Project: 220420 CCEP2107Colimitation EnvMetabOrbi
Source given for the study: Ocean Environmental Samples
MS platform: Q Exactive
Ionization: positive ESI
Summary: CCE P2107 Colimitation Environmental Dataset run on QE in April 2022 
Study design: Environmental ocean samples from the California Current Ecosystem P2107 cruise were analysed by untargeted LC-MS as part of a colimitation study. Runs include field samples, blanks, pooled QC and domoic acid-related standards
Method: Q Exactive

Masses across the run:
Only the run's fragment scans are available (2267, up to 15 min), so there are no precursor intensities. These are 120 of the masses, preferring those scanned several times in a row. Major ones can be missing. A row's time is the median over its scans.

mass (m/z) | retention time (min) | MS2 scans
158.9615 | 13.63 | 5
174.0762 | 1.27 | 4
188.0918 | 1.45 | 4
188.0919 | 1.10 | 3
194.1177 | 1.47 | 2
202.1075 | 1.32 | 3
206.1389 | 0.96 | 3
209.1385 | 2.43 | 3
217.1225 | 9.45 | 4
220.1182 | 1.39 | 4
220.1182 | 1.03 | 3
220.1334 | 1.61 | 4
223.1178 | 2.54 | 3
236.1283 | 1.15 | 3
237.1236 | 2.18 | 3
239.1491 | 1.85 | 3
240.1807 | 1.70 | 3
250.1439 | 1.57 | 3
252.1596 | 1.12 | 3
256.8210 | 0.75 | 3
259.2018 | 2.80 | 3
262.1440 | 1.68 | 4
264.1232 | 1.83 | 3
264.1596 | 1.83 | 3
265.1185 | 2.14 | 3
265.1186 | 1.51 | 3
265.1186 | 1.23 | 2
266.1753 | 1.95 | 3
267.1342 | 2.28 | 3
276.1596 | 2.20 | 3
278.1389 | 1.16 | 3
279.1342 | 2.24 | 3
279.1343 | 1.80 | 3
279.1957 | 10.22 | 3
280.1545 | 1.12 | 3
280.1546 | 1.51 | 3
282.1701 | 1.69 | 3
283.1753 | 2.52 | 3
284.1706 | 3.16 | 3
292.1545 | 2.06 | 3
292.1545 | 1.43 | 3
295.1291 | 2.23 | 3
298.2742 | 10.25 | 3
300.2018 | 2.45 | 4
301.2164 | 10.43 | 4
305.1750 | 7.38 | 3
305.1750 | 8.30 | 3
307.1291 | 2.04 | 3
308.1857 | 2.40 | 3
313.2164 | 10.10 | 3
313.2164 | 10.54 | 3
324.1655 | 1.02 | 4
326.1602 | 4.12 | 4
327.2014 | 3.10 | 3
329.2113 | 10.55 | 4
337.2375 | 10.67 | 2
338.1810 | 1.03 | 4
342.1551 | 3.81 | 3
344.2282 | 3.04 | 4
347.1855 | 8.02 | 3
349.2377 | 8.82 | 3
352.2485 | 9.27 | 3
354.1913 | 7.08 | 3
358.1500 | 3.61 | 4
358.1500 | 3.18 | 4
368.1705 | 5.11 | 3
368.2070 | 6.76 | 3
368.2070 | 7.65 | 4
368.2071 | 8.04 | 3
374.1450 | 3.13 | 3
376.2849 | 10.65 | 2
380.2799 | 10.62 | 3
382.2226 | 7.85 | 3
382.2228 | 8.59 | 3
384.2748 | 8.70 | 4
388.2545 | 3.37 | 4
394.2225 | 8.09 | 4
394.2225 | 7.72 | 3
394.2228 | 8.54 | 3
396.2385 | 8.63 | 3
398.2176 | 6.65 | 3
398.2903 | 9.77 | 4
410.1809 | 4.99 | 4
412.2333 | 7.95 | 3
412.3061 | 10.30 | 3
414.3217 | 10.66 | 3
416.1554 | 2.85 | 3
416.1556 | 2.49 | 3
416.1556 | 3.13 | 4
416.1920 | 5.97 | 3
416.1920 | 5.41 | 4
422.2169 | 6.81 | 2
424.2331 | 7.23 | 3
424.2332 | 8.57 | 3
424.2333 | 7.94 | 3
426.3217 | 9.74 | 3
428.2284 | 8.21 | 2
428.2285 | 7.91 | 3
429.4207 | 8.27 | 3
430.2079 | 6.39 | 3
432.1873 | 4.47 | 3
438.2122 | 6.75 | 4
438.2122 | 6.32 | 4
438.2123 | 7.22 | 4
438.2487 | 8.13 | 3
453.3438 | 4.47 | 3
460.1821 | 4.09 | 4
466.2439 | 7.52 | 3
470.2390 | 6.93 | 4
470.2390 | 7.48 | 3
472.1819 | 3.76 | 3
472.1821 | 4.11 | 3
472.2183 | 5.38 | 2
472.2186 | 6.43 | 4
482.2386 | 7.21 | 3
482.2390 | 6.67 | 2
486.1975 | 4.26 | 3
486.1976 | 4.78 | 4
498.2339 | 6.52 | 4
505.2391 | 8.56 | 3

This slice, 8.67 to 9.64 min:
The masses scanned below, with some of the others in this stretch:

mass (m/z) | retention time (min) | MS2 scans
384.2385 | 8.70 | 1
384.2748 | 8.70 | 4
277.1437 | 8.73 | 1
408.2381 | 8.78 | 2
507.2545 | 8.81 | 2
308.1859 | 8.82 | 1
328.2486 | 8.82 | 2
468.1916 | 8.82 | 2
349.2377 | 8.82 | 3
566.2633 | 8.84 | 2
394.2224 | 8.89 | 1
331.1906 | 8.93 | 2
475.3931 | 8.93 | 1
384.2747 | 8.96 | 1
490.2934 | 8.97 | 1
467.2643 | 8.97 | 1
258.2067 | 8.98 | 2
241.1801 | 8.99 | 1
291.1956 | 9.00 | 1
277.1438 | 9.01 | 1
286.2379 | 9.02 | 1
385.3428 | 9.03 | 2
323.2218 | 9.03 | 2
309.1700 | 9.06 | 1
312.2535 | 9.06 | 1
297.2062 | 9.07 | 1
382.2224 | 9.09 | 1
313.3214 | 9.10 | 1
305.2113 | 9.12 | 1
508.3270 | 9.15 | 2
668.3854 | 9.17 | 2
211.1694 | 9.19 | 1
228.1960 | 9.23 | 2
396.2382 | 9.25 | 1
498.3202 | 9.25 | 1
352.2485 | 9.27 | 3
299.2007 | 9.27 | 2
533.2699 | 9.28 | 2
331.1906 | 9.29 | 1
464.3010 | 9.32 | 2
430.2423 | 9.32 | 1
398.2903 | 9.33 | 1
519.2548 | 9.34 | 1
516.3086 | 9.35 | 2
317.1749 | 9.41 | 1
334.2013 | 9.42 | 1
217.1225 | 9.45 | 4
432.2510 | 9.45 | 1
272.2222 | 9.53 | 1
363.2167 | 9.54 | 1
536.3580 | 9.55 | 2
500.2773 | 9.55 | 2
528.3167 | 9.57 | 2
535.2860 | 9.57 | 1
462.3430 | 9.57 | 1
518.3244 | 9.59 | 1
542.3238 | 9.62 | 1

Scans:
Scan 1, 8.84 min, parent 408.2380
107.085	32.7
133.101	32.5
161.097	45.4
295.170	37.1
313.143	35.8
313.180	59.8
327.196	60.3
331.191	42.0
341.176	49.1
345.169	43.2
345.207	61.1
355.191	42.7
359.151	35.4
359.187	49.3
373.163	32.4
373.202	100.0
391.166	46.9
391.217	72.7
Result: C22H34NO6+; most likely C22H30O6 as [M+NH4]+. No structure assigned.
Peak assignments: 373.202: C22H29O5+; 355.191: C22H27O4+; 345.207: C21H29O4+; 345.169: C20H25O5+; 341.176: C21H25O4+; 331.191: C20H27O4+; 327.196: C21H27O3+; 313.180: C20H25O3+; 313.143: C19H21O4+; 295.170: C20H23O2+; 161.097: C11H13O+; 133.101: C10H13+; 107.085: C8H11+

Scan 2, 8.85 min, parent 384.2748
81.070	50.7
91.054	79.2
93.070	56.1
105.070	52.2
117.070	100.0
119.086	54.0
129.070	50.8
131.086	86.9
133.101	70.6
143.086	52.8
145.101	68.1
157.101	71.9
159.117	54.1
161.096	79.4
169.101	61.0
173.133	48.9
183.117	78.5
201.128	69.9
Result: The ion is C21H38NO5+.
Peak assignments: 201.128: C14H17O+; 183.117: C14H15+; 173.133: C13H17+; 169.101: C13H13+; 161.096: C11H13O+; 159.117: C12H15+; 157.101: C12H13+; 145.101: C11H13+; 143.086: C11H11+; 133.101: C10H13+; 131.086: C10H11+; 129.070: C10H9+; 119.086: C9H11+; 117.070: C9H9+; 105.070: C8H9+; 93.070: C7H9+; 91.054: C7H7+; 81.070: C6H9+

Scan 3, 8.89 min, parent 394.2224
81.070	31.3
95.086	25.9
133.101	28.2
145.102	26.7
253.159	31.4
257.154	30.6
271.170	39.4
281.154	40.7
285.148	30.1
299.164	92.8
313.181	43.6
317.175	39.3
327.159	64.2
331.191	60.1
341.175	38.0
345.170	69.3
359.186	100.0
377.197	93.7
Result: C21H32NO6+; most likely C21H28O6 as [M+NH4]+. No structure assigned.
Peak assignments: 377.197: C21H29O6+; 359.186: C21H27O5+; 345.170: C20H25O5+; 341.175: C21H25O4+; 331.191: C20H27O4+; 327.159: C20H23O4+; 317.175: C19H25O4+; 313.181: C20H25O3+; 299.164: C19H23O3+; 285.148: C18H21O3+; 281.154: C19H21O2+; 271.170: C18H23O2+; 257.154: C17H21O2+; 253.159: C18H21O+; 145.102: C11H13+; 133.101: C10H13+; 95.086: C7H11+; 81.070: C6H9+

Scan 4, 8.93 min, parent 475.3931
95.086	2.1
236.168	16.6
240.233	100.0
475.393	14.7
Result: Ranked ion formulas (unconfirmed): C26H55N2O3S+, score 0.20. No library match.

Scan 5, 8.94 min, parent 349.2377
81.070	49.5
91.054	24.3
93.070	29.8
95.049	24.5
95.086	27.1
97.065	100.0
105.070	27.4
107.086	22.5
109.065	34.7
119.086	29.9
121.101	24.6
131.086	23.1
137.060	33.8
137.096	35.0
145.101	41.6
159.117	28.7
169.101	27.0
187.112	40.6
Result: Level 3: related to the [M+H]+ ion of Corticosterone, CC12CCC(=O)C=C1CCC1C2C(O)CC2(C)C(C(=O)CO)CCC12, with +H2 (+2.0157 Da). Likely C21H32O4, observed as [M+H]+. The formula is firmer than the structure.
Peak assignments: 187.112: C13H15O+; 169.101: C13H13+; 159.117: C12H15+; 145.101: C11H13+; 137.096: C9H13O+; 131.086: C10H11+; 121.101: C9H13+; 119.086: C9H11+; 109.065: C7H9O+; 107.086: C8H11+; 105.070: C8H9+; 97.065: C6H9O+; 95.086: C7H11+; 93.070: C7H9+; 91.054: C7H7+; 81.070: C6H9+

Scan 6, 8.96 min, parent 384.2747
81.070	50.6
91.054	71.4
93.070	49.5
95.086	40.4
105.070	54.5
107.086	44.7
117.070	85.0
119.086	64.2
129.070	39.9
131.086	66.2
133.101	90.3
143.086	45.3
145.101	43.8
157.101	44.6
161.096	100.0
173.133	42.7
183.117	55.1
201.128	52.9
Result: The ion is C21H38NO5+.
Peak assignments: 201.128: C14H17O+; 183.117: C14H15+; 173.133: C13H17+; 161.096: C11H13O+; 157.101: C12H13+; 145.101: C11H13+; 143.086: C11H11+; 133.101: C10H13+; 131.086: C10H11+; 129.070: C10H9+; 119.086: C9H11+; 117.070: C9H9+; 107.086: C8H11+; 105.070: C8H9+; 95.086: C7H11+; 93.070: C7H9+; 91.054: C7H7+; 81.070: C6H9+

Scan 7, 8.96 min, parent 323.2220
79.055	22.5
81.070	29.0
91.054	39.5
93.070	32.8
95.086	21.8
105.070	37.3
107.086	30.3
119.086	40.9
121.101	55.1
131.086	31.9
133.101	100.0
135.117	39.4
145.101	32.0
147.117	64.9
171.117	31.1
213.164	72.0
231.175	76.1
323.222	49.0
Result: The ion is C19H31O4+.
Peak assignments: 323.222: precursor; 231.175: C16H23O+; 213.164: C16H21+; 171.117: C13H15+; 147.117: C11H15+; 145.101: C11H13+; 135.117: C10H15+; 133.101: C10H13+; 131.086: C10H11+; 121.101: C9H13+; 119.086: C9H11+; 107.086: C8H11+; 105.070: C8H9+; 95.086: C7H11+; 93.070: C7H9+; 91.054: C7H7+; 81.070: C6H9+; 79.055: C6H7+

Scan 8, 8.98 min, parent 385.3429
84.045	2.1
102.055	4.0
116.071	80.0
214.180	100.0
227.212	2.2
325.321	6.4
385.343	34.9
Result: C22H45N2O3+; most likely C22H44N2O3 as [M+H]+. No structure assigned.
Peak assignments: 385.343: precursor; 325.321: C20H41N2O+; 214.180: C12H24NO2+; 116.071: C5H10NO2+

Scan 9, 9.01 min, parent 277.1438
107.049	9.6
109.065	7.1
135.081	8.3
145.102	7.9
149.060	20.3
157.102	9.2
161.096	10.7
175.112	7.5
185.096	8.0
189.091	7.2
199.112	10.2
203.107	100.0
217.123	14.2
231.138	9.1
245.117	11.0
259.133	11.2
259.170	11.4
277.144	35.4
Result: The ion is C16H21O4+.
Peak assignments: 277.144: precursor; 259.133: C16H19O3+; 245.117: C15H17O3+; 231.138: C15H19O2+; 217.123: C14H17O2+; 203.107: C13H15O2+; 199.112: C14H15O+; 189.091: C12H13O2+; 185.096: C13H13O+; 175.112: C12H15O+; 161.096: C11H13O+; 157.102: C12H13+; 149.060: C9H9O2+; 145.102: C11H13+; 135.081: C9H11O+; 109.065: C7H9O+; 107.049: C7H7O+

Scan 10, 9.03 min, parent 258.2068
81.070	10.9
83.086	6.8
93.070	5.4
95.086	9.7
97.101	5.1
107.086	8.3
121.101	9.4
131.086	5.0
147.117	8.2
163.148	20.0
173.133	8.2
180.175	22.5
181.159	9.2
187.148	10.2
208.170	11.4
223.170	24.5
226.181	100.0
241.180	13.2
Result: The ion is C14H28NO3+. Likely class: Fatty Acyls.
Peak assignments: 241.180: C14H25O3+; 226.181: C13H24NO2+; 223.170: C14H23O2+; 208.170: C13H22NO+; 187.148: C14H19+; 181.159: C12H21O+; 180.175: C12H22N+; 173.133: C13H17+; 163.148: C12H19+; 147.117: C11H15+; 131.086: C10H11+; 121.101: C9H13+; 107.086: C8H11+; 97.101: C7H13+; 95.086: C7H11+; 93.070: C7H9+; 83.086: C6H11+; 81.070: C6H9+

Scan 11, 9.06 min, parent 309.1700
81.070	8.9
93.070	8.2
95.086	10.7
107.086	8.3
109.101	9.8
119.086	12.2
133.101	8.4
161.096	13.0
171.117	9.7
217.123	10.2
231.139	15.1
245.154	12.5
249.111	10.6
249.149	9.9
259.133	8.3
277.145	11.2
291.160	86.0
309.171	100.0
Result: The ion is C17H25O5+. This scan alone may not settle the call.
Peak assignments: 309.171: precursor; 291.160: C17H23O4+; 259.133: C16H19O3+; 249.149: C15H21O3+; 245.154: C16H21O2+; 231.139: C15H19O2+; 217.123: C14H17O2+; 171.117: C13H15+; 161.096: C11H13O+; 133.101: C10H13+; 119.086: C9H11+; 109.101: C8H13+; 107.086: C8H11+; 95.086: C7H11+; 93.070: C7H9+; 81.070: C6H9+

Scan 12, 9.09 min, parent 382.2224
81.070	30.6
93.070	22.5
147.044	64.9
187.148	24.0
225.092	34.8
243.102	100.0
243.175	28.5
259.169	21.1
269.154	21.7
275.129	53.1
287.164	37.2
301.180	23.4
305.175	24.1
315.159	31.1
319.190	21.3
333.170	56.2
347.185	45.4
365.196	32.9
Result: Best ion formula, uncertain: C20H32NO6+.
Peak assignments: 365.196: C20H29O6+; 347.185: C20H27O5+; 333.170: C19H25O5+; 319.190: C19H27O4+; 315.159: C19H23O4+; 305.175: C18H25O4+; 301.180: C19H25O3+; 287.164: C18H23O3+; 269.154: C18H21O2+; 259.169: C17H23O2+; 243.175: C17H23O+; 187.148: C14H19+; 147.044: C9H7O2+; 93.070: C7H9+; 81.070: C6H9+

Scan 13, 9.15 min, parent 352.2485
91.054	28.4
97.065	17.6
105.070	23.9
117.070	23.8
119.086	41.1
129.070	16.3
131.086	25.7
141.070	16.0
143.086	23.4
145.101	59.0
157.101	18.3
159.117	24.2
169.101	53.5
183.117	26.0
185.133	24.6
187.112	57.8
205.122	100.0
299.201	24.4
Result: C20H34NO4+; most likely C20H30O4 as [M+NH4]+. No structure assigned.
Peak assignments: 299.201: C20H27O2+; 205.122: C13H17O2+; 187.112: C13H15O+; 185.133: C14H17+; 183.117: C14H15+; 169.101: C13H13+; 159.117: C12H15+; 157.101: C12H13+; 145.101: C11H13+; 143.086: C11H11+; 141.070: C11H9+; 131.086: C10H11+; 129.070: C10H9+; 119.086: C9H11+; 117.070: C9H9+; 105.070: C8H9+; 97.065: C6H9O+; 91.054: C7H7+

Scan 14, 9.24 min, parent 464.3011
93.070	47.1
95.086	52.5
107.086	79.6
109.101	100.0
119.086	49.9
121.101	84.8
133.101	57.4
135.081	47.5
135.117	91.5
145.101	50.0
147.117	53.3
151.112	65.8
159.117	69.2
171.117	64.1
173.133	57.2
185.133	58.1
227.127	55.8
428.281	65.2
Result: The ion is C26H42NO6+.
Peak assignments: 428.281: C26H38NO4+; 227.127: C12H19O4+; 185.133: C14H17+; 173.133: C13H17+; 171.117: C13H15+; 159.117: C12H15+; 151.112: C10H15O+; 147.117: C11H15+; 145.101: C11H13+; 135.117: C10H15+; 135.081: C9H11O+; 133.101: C10H13+; 121.101: C9H13+; 119.086: C9H11+; 109.101: C8H13+; 107.086: C8H11+; 95.086: C7H11+; 93.070: C7H9+

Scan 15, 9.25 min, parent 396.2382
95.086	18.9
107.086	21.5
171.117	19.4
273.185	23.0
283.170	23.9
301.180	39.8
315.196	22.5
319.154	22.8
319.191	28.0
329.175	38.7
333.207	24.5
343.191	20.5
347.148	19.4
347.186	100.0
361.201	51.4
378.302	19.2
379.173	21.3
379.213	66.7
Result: C21H34NO6+; most likely C21H30O6 as [M+NH4]+. No structure assigned.
Peak assignments: 379.213: C21H31O6+; 361.201: C21H29O5+; 347.186: C20H27O5+; 343.191: C21H27O4+; 333.207: C20H29O4+; 329.175: C20H25O4+; 319.191: C19H27O4+; 319.154: C18H23O5+; 315.196: C20H27O3+; 301.180: C19H25O3+; 283.170: C19H23O2+; 273.185: C18H25O2+; 171.117: C13H15+; 107.086: C8H11+; 95.086: C7H11+

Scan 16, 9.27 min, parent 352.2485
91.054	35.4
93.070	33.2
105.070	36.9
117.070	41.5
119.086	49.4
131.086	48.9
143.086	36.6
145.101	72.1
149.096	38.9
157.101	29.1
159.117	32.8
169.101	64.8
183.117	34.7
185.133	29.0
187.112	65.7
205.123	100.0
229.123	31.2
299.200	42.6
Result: C20H34NO4+; most likely C20H30O4 as [M+NH4]+. No structure assigned.
Peak assignments: 299.200: C20H27O2+; 205.123: C13H17O2+; 187.112: C13H15O+; 185.133: C14H17+; 183.117: C14H15+; 169.101: C13H13+; 159.117: C12H15+; 157.101: C12H13+; 149.096: C10H13O+; 145.101: C11H13+; 143.086: C11H11+; 131.086: C10H11+; 119.086: C9H11+; 117.070: C9H9+; 105.070: C8H9+; 93.070: C7H9+; 91.054: C7H7+

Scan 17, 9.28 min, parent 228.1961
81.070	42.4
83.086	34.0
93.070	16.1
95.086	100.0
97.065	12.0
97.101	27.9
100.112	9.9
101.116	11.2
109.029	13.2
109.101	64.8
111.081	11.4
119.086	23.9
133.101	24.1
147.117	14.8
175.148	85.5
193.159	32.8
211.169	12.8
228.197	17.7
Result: The ion is C13H26NO2+.
Peak assignments: 228.197: precursor; 211.169: C13H23O2+; 193.159: C13H21O+; 175.148: C13H19+; 147.117: C11H15+; 133.101: C10H13+; 119.086: C9H11+; 111.081: C7H11O+; 109.101: C8H13+; 100.112: C6H14N+; 97.101: C7H13+; 97.065: C6H9O+; 95.086: C7H11+; 93.070: C7H9+; 83.086: C6H11+; 81.070: C6H9+

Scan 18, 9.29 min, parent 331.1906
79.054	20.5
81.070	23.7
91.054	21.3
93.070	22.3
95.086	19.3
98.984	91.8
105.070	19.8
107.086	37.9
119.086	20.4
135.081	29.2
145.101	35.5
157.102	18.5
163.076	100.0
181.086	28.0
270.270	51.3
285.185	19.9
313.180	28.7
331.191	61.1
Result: The ion is C20H27O4+.
Peak assignments: 331.191: precursor; 313.180: C20H25O3+; 285.185: C19H25O2+; 181.086: C10H13O3+; 163.076: C10H11O2+; 157.102: C12H13+; 145.101: C11H13+; 135.081: C9H11O+; 119.086: C9H11+; 107.086: C8H11+; 105.070: C8H9+; 95.086: C7H11+; 93.070: C7H9+; 91.054: C7H7+; 81.070: C6H9+; 79.054: C6H7+

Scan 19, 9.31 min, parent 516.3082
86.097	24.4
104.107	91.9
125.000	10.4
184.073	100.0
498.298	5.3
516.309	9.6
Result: Lipid: LPC 18:4 (C26H46NO7P, [M+H]+).
Peak assignments: 516.309: precursor; 498.298: C26H45NO6P+; 184.073: C5H15NO4P+; 125.000: C2H6O4P+; 104.107: C5H14NO+; 86.097: C5H12N+

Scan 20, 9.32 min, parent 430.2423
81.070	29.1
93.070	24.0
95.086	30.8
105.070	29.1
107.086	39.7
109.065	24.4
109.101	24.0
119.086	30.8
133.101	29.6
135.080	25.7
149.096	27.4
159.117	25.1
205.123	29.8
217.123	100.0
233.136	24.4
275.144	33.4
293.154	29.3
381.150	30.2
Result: Best ion formula, uncertain: C21H36NO8+. This ion alone may not settle the call.
Peak assignments: 217.123: C14H17O2+; 205.123: C13H17O2+; 159.117: C12H15+; 149.096: C10H13O+; 135.080: C9H11O+; 133.101: C10H13+; 119.086: C9H11+; 109.101: C8H13+; 109.065: C7H9O+; 107.086: C8H11+; 105.070: C8H9+; 95.086: C7H11+; 93.070: C7H9+; 81.070: C6H9+

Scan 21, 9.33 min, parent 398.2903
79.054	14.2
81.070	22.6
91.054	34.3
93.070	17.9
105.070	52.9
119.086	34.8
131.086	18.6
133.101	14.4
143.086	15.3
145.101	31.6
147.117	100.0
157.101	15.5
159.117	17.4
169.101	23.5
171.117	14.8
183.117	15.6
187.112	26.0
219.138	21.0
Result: C22H40NO5+; most likely C22H36O5 as [M+NH4]+. No structure assigned.
Peak assignments: 187.112: C13H15O+; 183.117: C14H15+; 171.117: C13H15+; 169.101: C13H13+; 159.117: C12H15+; 157.101: C12H13+; 147.117: C11H15+; 145.101: C11H13+; 143.086: C11H11+; 133.101: C10H13+; 131.086: C10H11+; 119.086: C9H11+; 105.070: C8H9+; 93.070: C7H9+; 91.054: C7H7+; 81.070: C6H9+; 79.054: C6H7+

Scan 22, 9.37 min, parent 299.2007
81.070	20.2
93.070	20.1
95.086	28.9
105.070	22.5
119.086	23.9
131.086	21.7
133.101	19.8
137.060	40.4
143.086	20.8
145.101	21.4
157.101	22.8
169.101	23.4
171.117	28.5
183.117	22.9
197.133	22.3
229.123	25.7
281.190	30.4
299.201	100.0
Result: The ion is C20H27O2+.
Peak assignments: 299.201: precursor; 281.190: C20H25O+; 229.123: C15H17O2+; 197.133: C15H17+; 183.117: C14H15+; 171.117: C13H15+; 169.101: C13H13+; 157.101: C12H13+; 145.101: C11H13+; 143.086: C11H11+; 137.060: C8H9O2+; 133.101: C10H13+; 131.086: C10H11+; 119.086: C9H11+; 105.070: C8H9+; 95.086: C7H11+; 93.070: C7H9+; 81.070: C6H9+

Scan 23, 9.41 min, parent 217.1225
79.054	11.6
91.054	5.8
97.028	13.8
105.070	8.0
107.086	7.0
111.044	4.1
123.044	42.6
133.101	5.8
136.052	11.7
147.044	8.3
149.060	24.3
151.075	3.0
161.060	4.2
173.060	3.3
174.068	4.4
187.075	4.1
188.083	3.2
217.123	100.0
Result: The ion is C14H17O2+.
Peak assignments: 217.123: precursor; 187.075: C12H11O2+; 174.068: C11H10O2+•; 173.060: C11H9O2+; 161.060: C10H9O2+; 151.075: C9H11O2+; 149.060: C9H9O2+; 147.044: C9H7O2+; 136.052: C8H8O2+•; 133.101: C10H13+; 123.044: C7H7O2+; 111.044: C6H7O2+; 107.086: C8H11+; 105.070: C8H9+; 97.028: C5H5O2+; 91.054: C7H7+; 79.054: C6H7+

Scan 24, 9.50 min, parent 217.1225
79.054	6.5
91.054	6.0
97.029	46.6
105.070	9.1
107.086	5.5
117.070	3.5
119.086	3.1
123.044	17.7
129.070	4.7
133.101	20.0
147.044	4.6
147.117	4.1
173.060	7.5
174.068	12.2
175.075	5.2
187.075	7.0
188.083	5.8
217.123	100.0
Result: The ion is C14H17O2+.
Peak assignments: 217.123: precursor; 188.083: C12H12O2+•; 187.075: C12H11O2+; 175.075: C11H11O2+; 174.068: C11H10O2+•; 173.060: C11H9O2+; 147.117: C11H15+; 147.044: C9H7O2+; 133.101: C10H13+; 129.070: C10H9+; 123.044: C7H7O2+; 119.086: C9H11+; 117.070: C9H9+; 107.086: C8H11+; 105.070: C8H9+; 97.029: C5H5O2+; 91.054: C7H7+; 79.054: C6H7+

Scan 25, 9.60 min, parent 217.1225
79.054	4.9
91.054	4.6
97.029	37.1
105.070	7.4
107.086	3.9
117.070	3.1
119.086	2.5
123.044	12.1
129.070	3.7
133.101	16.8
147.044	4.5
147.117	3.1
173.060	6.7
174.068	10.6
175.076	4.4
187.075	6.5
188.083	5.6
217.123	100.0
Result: The ion is C14H17O2+.
Peak assignments: 217.123: precursor; 188.083: C12H12O2+•; 187.075: C12H11O2+; 175.076: C11H11O2+; 174.068: C11H10O2+•; 173.060: C11H9O2+; 147.117: C11H15+; 147.044: C9H7O2+; 133.101: C10H13+; 129.070: C10H9+; 123.044: C7H7O2+; 119.086: C9H11+; 117.070: C9H9+; 107.086: C8H11+; 105.070: C8H9+; 97.029: C5H5O2+; 91.054: C7H7+; 79.054: C6H7+

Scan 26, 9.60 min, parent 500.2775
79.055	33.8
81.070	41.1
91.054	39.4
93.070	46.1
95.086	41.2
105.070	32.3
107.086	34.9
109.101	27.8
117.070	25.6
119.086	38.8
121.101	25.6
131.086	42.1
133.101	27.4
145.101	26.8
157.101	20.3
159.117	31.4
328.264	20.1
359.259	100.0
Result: Level 3: LPE 20:5 | C25H42NO7P | [M+H]+. Double-bond position and branching are not determined.
Peak assignments: 359.259: C23H35O3+; 328.264: C22H34NO+; 159.117: C12H15+; 157.101: C12H13+; 145.101: C11H13+; 133.101: C10H13+; 131.086: C10H11+; 121.101: C9H13+; 119.086: C9H11+; 117.070: C9H9+; 109.101: C8H13+; 107.086: C8H11+; 105.070: C8H9+; 95.086: C7H11+; 93.070: C7H9+; 91.054: C7H7+; 81.070: C6H9+; 79.055: C6H7+

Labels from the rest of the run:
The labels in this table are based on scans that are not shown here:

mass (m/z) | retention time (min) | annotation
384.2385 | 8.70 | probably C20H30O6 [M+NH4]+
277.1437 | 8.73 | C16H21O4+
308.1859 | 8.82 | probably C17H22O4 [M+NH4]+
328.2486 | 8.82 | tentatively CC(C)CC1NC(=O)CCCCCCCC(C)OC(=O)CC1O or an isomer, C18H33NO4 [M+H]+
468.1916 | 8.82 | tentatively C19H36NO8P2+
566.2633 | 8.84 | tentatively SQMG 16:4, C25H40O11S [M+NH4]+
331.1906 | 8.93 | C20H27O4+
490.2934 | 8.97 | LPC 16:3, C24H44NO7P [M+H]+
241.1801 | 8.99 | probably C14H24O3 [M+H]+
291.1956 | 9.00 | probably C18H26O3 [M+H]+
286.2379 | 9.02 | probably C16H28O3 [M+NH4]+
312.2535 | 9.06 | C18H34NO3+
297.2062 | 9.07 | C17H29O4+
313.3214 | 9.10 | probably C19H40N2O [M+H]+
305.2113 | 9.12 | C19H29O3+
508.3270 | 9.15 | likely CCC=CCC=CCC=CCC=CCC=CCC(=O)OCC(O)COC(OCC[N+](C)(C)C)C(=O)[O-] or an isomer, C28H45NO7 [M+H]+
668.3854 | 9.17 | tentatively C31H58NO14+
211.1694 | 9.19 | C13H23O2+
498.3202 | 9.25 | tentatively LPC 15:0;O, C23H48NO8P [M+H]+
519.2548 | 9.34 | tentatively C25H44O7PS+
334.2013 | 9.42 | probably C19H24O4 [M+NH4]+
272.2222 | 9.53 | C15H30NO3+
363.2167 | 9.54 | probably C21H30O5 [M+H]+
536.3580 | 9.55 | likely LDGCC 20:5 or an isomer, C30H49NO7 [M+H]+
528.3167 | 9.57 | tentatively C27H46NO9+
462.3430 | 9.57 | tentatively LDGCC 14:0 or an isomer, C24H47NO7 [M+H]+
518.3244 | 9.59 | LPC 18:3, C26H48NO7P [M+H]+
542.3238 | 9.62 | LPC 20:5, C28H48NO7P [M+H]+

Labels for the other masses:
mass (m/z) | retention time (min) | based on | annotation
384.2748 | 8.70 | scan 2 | C21H38NO5+
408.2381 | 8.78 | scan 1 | probably C22H30O6 [M+NH4]+
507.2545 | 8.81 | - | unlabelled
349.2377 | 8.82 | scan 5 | probably C21H32O4 [M+H]+
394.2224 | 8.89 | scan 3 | probably C21H28O6 [M+NH4]+
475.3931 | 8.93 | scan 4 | unlabelled
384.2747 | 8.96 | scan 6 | C21H38NO5+
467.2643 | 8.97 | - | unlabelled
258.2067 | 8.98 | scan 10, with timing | probably [M+NH4]+ of the molecule that gives 241.1801 (C14H24O3)
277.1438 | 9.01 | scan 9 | C16H21O4+
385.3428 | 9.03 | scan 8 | probably C22H44N2O3 [M+H]+
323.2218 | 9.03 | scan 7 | C19H31O4+
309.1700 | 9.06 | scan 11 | probably C17H25O5+
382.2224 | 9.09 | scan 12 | tentatively C20H32NO6+
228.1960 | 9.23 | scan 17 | C13H26NO2+
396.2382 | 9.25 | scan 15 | probably C21H30O6 [M+NH4]+
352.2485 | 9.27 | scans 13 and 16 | probably C20H30O4 [M+NH4]+
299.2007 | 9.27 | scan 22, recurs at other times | C20H27O2+ (perhaps background, or a peak's tail)
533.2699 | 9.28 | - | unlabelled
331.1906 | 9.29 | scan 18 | C20H27O4+
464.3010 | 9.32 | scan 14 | C26H42NO6+
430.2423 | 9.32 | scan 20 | tentatively C21H36NO8+
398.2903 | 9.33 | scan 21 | probably C22H36O5 [M+NH4]+
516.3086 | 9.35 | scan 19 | LPC 18:4, C26H46NO7P [M+H]+
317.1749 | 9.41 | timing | probably [M+H]+ of the molecule that gives 334.2013 (C19H24O4)
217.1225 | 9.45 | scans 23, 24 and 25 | C14H17O2+
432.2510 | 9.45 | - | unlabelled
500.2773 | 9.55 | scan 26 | LPE 20:5, C25H42NO7P [M+H]+
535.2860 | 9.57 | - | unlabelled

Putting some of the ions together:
- At 8.99 min, 2 masses probably come from one molecule, C14H24O3: 241.1801 [M+H]+ and 258.2067 [M+NH4]+.
- At 9.42 min, 2 masses probably come from one molecule, C19H24O4: 334.2013 [M+NH4]+ and 317.1749 [M+H]+.